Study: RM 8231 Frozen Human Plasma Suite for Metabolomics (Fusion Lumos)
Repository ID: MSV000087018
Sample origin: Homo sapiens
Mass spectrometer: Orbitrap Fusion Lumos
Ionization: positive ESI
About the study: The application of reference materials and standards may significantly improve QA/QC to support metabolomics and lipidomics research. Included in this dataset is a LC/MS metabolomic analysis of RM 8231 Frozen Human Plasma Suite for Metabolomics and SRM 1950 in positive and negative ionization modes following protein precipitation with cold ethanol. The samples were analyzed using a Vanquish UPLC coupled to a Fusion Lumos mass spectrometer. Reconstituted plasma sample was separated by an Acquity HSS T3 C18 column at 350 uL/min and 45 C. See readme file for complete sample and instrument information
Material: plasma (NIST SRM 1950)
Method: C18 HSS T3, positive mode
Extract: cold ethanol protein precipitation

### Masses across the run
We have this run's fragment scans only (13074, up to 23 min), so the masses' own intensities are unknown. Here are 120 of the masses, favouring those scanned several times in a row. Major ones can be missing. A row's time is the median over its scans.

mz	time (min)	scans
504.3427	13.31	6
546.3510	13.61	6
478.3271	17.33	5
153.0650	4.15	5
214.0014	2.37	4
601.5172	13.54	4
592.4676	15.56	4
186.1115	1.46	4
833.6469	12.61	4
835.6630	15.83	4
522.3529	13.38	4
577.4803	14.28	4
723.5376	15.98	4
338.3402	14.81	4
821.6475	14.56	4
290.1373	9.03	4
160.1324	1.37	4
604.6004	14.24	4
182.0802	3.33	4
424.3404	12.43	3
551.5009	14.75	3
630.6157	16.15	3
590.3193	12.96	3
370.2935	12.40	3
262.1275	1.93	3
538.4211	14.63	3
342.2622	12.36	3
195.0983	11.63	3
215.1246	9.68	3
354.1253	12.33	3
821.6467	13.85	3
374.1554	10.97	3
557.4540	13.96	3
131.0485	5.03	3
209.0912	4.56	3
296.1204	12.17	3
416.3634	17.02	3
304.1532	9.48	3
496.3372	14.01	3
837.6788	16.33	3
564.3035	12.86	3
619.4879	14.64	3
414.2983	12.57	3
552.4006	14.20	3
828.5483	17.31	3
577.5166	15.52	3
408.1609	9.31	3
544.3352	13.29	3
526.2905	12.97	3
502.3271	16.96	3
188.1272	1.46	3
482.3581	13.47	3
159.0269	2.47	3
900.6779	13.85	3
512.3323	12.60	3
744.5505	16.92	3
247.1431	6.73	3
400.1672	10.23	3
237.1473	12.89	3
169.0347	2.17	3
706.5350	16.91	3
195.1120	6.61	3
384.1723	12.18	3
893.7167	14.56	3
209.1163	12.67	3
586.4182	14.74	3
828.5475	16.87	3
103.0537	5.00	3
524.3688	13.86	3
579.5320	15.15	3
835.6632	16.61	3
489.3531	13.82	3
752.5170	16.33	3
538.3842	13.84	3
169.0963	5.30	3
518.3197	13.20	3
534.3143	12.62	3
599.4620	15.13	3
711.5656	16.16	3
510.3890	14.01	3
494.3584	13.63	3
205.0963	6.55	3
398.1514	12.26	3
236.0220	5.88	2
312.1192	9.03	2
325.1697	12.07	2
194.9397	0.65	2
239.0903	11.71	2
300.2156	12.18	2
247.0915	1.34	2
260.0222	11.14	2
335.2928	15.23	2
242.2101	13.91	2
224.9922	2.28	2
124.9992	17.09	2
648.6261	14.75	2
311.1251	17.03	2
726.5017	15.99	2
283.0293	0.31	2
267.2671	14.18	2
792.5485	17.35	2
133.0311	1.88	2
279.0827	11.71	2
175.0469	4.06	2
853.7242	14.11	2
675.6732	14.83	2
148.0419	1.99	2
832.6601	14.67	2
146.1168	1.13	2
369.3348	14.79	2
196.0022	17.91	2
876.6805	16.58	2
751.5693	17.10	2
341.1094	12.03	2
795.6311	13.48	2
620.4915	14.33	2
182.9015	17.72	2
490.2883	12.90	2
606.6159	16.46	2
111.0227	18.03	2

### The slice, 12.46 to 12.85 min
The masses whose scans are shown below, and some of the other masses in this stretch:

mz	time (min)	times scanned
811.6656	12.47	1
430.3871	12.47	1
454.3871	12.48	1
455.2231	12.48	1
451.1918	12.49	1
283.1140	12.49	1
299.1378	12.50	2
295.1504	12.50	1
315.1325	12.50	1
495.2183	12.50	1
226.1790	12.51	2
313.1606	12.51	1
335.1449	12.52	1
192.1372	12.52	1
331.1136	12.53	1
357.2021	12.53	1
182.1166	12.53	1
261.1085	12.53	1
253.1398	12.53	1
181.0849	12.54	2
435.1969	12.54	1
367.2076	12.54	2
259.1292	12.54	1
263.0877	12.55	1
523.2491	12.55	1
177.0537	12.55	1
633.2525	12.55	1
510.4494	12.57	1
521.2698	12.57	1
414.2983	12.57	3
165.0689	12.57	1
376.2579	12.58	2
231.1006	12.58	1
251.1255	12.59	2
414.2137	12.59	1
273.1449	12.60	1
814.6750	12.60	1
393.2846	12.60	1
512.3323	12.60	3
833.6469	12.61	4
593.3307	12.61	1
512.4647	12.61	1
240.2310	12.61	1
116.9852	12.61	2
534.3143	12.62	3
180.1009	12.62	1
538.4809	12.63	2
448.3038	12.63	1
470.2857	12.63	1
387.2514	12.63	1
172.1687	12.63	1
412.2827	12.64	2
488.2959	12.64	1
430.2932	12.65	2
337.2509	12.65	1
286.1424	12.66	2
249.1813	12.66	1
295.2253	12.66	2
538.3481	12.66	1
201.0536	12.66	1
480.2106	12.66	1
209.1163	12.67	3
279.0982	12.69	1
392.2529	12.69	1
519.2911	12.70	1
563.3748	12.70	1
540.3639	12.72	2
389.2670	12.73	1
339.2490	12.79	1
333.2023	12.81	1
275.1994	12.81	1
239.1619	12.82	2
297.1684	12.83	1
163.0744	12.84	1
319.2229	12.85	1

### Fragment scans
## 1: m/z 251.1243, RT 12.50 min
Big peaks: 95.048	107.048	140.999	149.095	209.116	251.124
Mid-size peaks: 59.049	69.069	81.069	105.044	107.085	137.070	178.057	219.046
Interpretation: Tentative composition C12H20NaO4+. The call may need more than this one scan.
Fragment ions:
  59.049: C3H7O+ (C9H13NaO3 lost)
  69.069: C5H9+ (C7H11NaO4 lost)
  81.069: C6H9+ (C6H11NaO4 lost)
  95.048: C6H7O+ (C6H13NaO3 lost)
  107.048: C7H7O+
  107.085: C8H11+ (C4H9NaO4 lost)
  149.095: C10H13O+
  209.116: C12H17O3+
  251.124: precursor

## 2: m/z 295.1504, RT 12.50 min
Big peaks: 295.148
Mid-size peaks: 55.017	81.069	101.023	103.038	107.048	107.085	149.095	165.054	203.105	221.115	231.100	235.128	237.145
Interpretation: Tentative composition C14H24NaO5+. This scan alone may not settle the call.
Fragment ions:
  55.017: C3H3O+
  81.069: C6H9+
  101.023: C4H5O3+ (C10H19NaO2 lost)
  103.038: C4H7O3+ (C10H17NaO2 lost)
  107.048: C7H7O+
  107.085: C8H11+ (C6H13NaO5 lost)
  149.095: C10H13O+
  203.105: C13H15O2+
  221.115: C13H17O3+
  237.145: C12H22NaO3+ (C2H2O2 lost)
  295.148: precursor

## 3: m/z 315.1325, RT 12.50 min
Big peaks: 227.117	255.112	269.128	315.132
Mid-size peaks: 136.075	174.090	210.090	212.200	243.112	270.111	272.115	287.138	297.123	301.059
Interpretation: The ion is C17H19N2O4+. This scan alone may not settle the call.

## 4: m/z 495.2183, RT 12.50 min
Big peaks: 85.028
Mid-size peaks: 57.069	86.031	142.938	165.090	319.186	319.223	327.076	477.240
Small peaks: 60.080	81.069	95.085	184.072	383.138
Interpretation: C23H36NaO10+; most likely C23H36O10 as [M+Na]+. No structure assigned. This scan alone may not settle the call.
Fragment ions:
  57.069: C4H9+
  81.069: C6H9+
  85.028: C4H5O2+
  95.085: C7H11+
  165.090: C10H13O2+
  319.186: C17H28NaO4+ (C6H8O6 lost)
  319.223: C20H31O3+ (C3H5NaO7 lost)

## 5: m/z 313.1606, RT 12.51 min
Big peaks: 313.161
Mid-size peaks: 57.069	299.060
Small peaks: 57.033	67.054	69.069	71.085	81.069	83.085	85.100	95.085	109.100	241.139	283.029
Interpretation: Fragments with one fitting formula: 109.100 C8H13+, 95.085 C7H11+, 85.100 C6H13+, 83.085 C6H11+, 81.069 C6H9+, 71.085 C5H11+, 69.069 C5H9+, 67.054 C5H7+, 57.069 C4H9+, 57.033 C3H5O+.

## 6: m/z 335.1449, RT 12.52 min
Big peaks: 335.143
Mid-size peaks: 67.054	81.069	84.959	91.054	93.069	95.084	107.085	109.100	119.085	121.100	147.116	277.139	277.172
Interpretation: Tentative composition C16H24NaO6+.
Fragment ions:
  67.054: C5H7+
  81.069: C6H9+
  91.054: C7H7+
  93.069: C7H9+
  95.084: C7H11+
  107.085: C8H11+
  109.100: C8H13+
  119.085: C9H11+
  121.100: C9H13+
  147.116: C11H15+ (C5H9NaO6 lost)
  277.139: C14H22NaO4+ (C2H2O2 lost)
  335.143: precursor

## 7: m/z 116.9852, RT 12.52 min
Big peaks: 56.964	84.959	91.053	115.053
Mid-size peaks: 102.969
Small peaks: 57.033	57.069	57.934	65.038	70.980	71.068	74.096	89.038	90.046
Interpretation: Probably not a sample metabolite as such: calcium adduct ion, CaC2H5O3+.

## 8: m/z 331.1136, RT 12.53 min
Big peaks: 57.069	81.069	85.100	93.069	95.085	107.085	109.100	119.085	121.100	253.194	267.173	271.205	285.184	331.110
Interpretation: Tentative composition C16H20NaO6+.
Fragment ions:
  57.069: C4H9+
  81.069: C6H9+
  85.100: C6H13+
  93.069: C7H9+
  95.085: C7H11+
  107.085: C8H11+
  109.100: C8H13+
  119.085: C9H11+
  121.100: C9H13+
  331.110: precursor

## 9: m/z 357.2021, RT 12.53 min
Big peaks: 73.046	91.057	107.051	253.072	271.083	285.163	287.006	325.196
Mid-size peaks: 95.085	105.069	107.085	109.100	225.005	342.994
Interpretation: Tentative composition C20H30NaO4+. This scan alone may not settle the call.

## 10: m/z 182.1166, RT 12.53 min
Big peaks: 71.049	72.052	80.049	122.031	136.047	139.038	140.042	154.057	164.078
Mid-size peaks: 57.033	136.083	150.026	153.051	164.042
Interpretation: C10H16NO2+; most likely C10H15NO2 as [M+H]+. No structure assigned. Some main peaks are unassigned, so the spectrum may be mixed.

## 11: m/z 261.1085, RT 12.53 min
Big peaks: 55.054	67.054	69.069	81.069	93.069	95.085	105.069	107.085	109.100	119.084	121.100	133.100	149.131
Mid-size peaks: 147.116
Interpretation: C13H18NaO4+; most likely C13H18O4 as [M+Na]+. No structure assigned.
Fragment ions:
  55.054: C4H7+
  67.054: C5H7+ (C8H11NaO4 lost)
  69.069: C5H9+ (C8H9NaO4 lost)
  81.069: C6H9+ (C7H9NaO4 lost)
  93.069: C7H9+ (C6H9NaO4 lost)
  95.085: C7H11+ (C6H7NaO4 lost)
  105.069: C8H9+ (C5H9NaO4 lost)
  107.085: C8H11+ (C5H7NaO4 lost)
  109.100: C8H13+ (C5H5NaO4 lost)
  119.084: C9H11+ (C4H7NaO4 lost)
  121.100: C9H13+ (C4H5NaO4 lost)
  133.100: C10H13+ (C3H5NaO4 lost)
  147.116: C11H15+ (C2H3NaO4 lost)
  149.131: C11H17+ (C2HNaO4 lost)

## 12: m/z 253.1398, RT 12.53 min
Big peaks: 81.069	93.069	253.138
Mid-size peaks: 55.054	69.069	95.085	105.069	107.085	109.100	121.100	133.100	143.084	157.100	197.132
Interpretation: Tentative composition C12H22NaO4+. The call may need more than this one scan.
Fragment ions:
  55.054: C4H7+ (C8H15NaO4 lost)
  69.069: C5H9+ (C7H13NaO4 lost)
  81.069: C6H9+ (C6H13NaO4 lost)
  93.069: C7H9+
  95.085: C7H11+ (C5H11NaO4 lost)
  105.069: C8H9+
  107.085: C8H11+
  109.100: C8H13+ (C4H9NaO4 lost)
  121.100: C9H13+
  133.100: C10H13+
  143.084: C11H11+
  157.100: C12H13+
  253.138: precursor

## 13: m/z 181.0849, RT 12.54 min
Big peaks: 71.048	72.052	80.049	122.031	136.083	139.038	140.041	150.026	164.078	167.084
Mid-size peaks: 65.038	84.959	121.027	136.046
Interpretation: Tentative composition C10H13O3+. This scan alone may not settle the call. Some main peaks are unassigned, so the spectrum may be mixed.

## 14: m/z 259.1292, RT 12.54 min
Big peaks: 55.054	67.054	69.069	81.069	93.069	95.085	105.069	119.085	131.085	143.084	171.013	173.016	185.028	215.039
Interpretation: Tentative composition C14H20NaO3+. This ion alone may not settle the call.
Fragment ions:
  55.054: C4H7+
  67.054: C5H7+ (C9H13NaO3 lost)
  69.069: C5H9+ (C9H11NaO3 lost)
  81.069: C6H9+ (C8H11NaO3 lost)
  93.069: C7H9+ (C7H11NaO3 lost)
  95.085: C7H11+ (C7H9NaO3 lost)
  105.069: C8H9+ (C6H11NaO3 lost)
  119.085: C9H11+ (C5H9NaO3 lost)
  131.085: C10H11+ (C4H9NaO3 lost)
  143.084: C11H11+

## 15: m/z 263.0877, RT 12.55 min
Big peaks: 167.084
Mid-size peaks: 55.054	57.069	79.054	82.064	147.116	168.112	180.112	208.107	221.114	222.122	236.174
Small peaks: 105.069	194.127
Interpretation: The ion is C12H16NaO5+. This scan alone may not settle the call.

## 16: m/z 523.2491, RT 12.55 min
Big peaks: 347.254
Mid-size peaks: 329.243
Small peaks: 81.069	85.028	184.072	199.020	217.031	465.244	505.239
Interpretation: No annotation.

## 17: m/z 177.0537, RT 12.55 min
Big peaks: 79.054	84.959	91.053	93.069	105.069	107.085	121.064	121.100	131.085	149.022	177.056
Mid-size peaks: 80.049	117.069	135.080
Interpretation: Losses from the precursor: C2H4 to 149.022, C3H2O3 to 91.053. Fragments with one fitting formula: 121.064 C8H9O+, 117.069 C9H9+, 105.069 C8H9+, 91.053 C7H7+, 79.054 C6H7+.

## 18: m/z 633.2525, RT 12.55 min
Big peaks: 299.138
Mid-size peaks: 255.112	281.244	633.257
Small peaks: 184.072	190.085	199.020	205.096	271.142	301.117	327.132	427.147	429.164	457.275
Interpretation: Tentative composition C33H37N4O9+. This ion alone may not settle the call.
Fragment ions:
  190.085: C11H12NO2+
  205.096: C11H13N2O2+
  255.112: C15H15N2O2+
  271.142: C16H19N2O2+
  299.138: C17H19N2O3+
  301.117: C16H17N2O4+
  327.132: C18H19N2O4+
  427.147: C22H23N2O7+
  633.257: precursor

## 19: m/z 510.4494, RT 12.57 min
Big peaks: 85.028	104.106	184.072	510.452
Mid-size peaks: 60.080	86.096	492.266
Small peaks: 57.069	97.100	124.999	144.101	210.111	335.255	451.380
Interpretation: Fragments with one fitting formula: 104.106 C5H14NO+, 86.096 C5H12N+, 85.028 C4H5O2+, 60.080 C3H10N+.

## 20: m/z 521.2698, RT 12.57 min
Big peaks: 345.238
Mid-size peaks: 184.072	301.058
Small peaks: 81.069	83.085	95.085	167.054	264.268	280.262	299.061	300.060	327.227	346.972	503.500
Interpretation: C26H42NaO9+; most likely C26H42O9 as [M+Na]+. No structure assigned.
Fragment ions:
  81.069: C6H9+
  83.085: C6H11+
  95.085: C7H11+
  167.054: C5H11O6+
  327.227: C20H32NaO2+ (C6H10O7 lost)
  345.238: C20H34NaO3+ (C6H8O6 lost)

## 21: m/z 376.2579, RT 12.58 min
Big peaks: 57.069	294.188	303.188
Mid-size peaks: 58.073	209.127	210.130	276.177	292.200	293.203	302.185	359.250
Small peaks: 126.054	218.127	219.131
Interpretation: Tentatively CC(C)(C)C(=O)Nc1cc(NC(=O)C(C)(C)C)cc(NC(=O)C(C)(C)C)c1 (C21H33N3O3, [M+H]+).

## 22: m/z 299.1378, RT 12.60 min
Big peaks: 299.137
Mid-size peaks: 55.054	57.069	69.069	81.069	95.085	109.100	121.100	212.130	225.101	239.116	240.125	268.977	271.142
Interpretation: C17H19N2O3+; most likely C17H18N2O3 as [M+H]+. No structure assigned. This scan alone may not settle the call.
Fragment ions:
  55.054: C4H7+
  57.069: C4H9+
  69.069: C5H9+
  81.069: C6H9+
  95.085: C7H11+
  109.100: C8H13+ (C9H6N2O3 lost)
  121.100: C9H13+ (C8H6N2O3 lost)
  225.101: C14H13N2O+ (C3H6O2 lost)
  239.116: C15H15N2O+ (C2H4O2 lost)
  240.125: C15H16N2O+•
  271.142: C16H19N2O2+ (CO lost)
  299.137: precursor

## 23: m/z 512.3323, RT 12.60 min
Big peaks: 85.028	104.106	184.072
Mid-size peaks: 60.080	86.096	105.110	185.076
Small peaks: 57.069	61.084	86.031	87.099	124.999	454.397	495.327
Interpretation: Tentatively the lipid LPC 16:0;O (C24H50NO8P, [M+H]+).
Fragment ions:
  60.080: C3H10N+
  85.028: C4H5O2+
  86.096: C5H12N+
  104.106: C5H14NO+
  124.999: C2H6O4P+
  184.072: C5H15NO4P+

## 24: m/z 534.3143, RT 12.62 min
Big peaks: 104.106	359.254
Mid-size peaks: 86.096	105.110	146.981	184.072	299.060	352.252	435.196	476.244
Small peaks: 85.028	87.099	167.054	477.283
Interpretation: Appears at about the same time as scan 23, and the two masses fit one molecule, C24H50NO8P, as [M+H]+ there and [M+Na]+ here. Tentatively the lipid LPC 16:0;O (C24H50NO8P, [M+Na]+).
Fragment ions:
  85.028: C4H5O2+
  86.096: C5H12N+
  104.106: C5H14NO+
  146.981: C2H5NaO4P+

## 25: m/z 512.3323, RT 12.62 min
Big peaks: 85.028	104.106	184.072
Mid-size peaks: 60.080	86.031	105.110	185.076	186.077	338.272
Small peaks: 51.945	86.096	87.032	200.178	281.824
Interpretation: Tentatively the lipid LPC 16:0;O (C24H50NO8P, [M+H]+).
Fragment ions:
  60.080: C3H10N+
  85.028: C4H5O2+
  86.096: C5H12N+
  104.106: C5H14NO+
  184.072: C5H15NO4P+

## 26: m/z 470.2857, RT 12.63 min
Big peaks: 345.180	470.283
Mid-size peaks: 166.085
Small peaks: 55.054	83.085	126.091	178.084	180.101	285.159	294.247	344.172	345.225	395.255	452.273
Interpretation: The ion is C26H41NNaO5+. This ion alone may not settle the call.

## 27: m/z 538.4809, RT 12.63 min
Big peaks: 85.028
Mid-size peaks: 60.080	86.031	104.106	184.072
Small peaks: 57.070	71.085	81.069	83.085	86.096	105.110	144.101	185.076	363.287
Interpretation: The ion is C33H64NO4+. Likely class: Fatty Acyls. This scan alone may not settle the call.
Fragment ions:
  60.080: C3H10N+
  85.028: C4H5O2+
  104.106: C5H14NO+

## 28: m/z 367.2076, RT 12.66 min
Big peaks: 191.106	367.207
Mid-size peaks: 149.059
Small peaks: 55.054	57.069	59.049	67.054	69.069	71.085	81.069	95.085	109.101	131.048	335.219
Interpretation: Tentative composition C18H32NaO6+. This ion alone may not settle the call.
Fragment ions:
  57.069: C4H9+
  59.049: C3H7O+
  81.069: C6H9+
  95.085: C7H11+
  109.101: C8H13+
  131.048: C9H7O+
  149.059: C9H9O2+
  191.106: C12H15O2+
  367.207: precursor

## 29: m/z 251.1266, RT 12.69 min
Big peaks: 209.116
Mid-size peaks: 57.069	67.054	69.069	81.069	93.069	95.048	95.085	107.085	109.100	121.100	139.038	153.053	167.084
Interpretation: C14H19O4+; most likely C14H18O4 as [M+H]+. No structure assigned.
Fragment ions:
  57.069: C4H9+ (C10H10O4 lost)
  67.054: C5H7+ (C9H12O4 lost)
  69.069: C5H9+ (C9H10O4 lost)
  81.069: C6H9+ (C8H10O4 lost)
  93.069: C7H9+ (C7H10O4 lost)
  95.048: C6H7O+ (C8H12O3 lost)
  95.085: C7H11+ (C7H8O4 lost)
  107.085: C8H11+ (C6H8O4 lost)
  109.100: C8H13+ (C6H6O4 lost)
  121.100: C9H13+ (C5H6O4 lost)
  139.038: C7H7O3+ (C7H12O lost)
  153.053: C8H9O3+ (C6H10O lost)
  167.084: C13H11+
  209.116: C12H17O3+ (C2H2O lost)

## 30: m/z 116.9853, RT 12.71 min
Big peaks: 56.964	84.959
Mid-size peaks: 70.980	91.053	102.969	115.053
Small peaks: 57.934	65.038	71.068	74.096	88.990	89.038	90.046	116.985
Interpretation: Reads as inorganic or metal-containing ion.

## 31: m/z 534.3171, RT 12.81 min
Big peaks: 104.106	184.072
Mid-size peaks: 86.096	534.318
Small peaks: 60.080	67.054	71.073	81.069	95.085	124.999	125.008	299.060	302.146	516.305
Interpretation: This mass peaks at the same time as that of scan 23, and together they fit one molecule, C24H50NO8P, as [M+H]+ there and [M+Na]+ here. Without that clue: Likely the lipid PC 18:2 (C26H48NO8P, [M+H]+).
Fragment ions:
  60.080: C3H10N+
  86.096: C5H12N+
  104.106: C5H14NO+
  124.999: C2H6O4P+
  184.072: C5H15NO4P+
  534.318: precursor

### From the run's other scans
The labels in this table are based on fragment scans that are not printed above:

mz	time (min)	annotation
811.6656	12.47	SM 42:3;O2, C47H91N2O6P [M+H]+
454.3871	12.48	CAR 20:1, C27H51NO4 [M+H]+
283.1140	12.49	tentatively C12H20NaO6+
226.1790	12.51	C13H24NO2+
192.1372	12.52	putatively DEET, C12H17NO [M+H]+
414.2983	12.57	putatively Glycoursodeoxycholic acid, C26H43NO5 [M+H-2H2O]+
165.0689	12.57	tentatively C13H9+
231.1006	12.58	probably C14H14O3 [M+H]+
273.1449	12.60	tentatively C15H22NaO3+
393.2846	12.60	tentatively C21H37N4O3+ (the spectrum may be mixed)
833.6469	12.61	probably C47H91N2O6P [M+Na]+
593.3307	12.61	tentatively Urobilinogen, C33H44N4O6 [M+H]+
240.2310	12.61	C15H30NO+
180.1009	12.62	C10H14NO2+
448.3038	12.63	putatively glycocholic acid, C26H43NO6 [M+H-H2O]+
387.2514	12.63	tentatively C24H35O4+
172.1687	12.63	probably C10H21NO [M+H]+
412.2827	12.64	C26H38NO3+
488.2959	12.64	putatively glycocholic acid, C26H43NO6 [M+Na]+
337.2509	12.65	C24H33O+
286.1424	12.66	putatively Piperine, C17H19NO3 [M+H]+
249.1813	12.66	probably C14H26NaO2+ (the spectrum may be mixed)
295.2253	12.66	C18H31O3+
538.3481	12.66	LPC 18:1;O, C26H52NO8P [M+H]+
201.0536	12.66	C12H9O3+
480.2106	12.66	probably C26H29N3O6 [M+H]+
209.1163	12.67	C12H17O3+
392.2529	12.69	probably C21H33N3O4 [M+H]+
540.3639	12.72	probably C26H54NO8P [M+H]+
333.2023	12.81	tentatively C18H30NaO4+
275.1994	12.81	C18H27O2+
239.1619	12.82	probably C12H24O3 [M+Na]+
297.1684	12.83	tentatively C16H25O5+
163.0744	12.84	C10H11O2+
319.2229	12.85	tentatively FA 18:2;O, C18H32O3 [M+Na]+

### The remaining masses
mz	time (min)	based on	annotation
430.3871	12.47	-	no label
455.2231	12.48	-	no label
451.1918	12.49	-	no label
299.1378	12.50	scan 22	probably C17H18N2O3 [M+H]+
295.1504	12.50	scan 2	tentatively C14H24NaO5+
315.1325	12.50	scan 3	probably C17H19N2O4+
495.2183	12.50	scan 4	probably C23H36O10 [M+Na]+
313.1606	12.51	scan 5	no label
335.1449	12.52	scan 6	tentatively C16H24NaO6+
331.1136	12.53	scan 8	tentatively C16H20NaO6+
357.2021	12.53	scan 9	tentatively C20H30NaO4+
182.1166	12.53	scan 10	probably C10H15NO2 [M+H]+ (the spectrum may be mixed)
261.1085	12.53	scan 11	probably C13H18O4 [M+Na]+
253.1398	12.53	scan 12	tentatively C12H22NaO4+
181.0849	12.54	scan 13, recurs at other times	tentatively C10H13O3+ (the spectrum may be mixed) (perhaps background, or a peak's tail)
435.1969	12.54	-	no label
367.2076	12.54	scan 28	tentatively C18H32NaO6+
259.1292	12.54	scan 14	tentatively C14H20NaO3+
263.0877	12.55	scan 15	probably C12H16NaO5+
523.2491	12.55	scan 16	no label
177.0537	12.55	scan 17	no label
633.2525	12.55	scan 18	tentatively C33H37N4O9+
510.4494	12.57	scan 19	no label
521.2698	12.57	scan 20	probably C26H42O9 [M+Na]+
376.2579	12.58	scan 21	tentatively CC(C)(C)C(=O)Nc1cc(NC(=O)C(C)(C)C)cc(NC(=O)C(C)(C)C)c1, C21H33N3O3 [M+H]+, usually a lab contaminant
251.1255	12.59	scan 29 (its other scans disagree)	probably C14H18O4 [M+H]+
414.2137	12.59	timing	probably [M+K]+ of the molecule that gives 376.2579 (C21H33N3O3), usually a lab contaminant
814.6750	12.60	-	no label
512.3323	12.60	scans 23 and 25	tentatively LPC 16:0;O, C24H50NO8P [M+H]+
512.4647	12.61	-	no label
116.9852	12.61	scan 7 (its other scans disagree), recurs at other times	probably a calcium adduct ion (perhaps background, or a peak's tail)
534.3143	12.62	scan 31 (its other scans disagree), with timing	likely PC 18:2, C26H48NO8P [M+H]+, though it may just be [M+Na]+ of the molecule that gives 512.3323 (tentatively LPC 16:0;O)
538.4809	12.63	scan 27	probably C33H64NO4+
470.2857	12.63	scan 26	probably C26H41NNaO5+
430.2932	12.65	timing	probably [M+H-2H2O]+ of the molecule that gives 448.3038 (putatively glycocholic acid)
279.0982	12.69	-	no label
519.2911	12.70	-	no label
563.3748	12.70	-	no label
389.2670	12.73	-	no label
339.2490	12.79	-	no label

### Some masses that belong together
- At 12.58 min, 2 masses probably come from one molecule, tentatively CC(C)(C)C(=O)Nc1cc(NC(=O)C(C)(C)C)cc(NC(=O)C(C)(C)C)c1 (C21H33N3O3), usually a lab contaminant: 376.2579 [M+H]+ and 414.2137 [M+K]+.
- At 12.63 min, 2 masses probably come from one molecule, putatively glycocholic acid (C26H43NO6): 448.3038 [M+H-H2O]+ and 430.2932 [M+H-2H2O]+.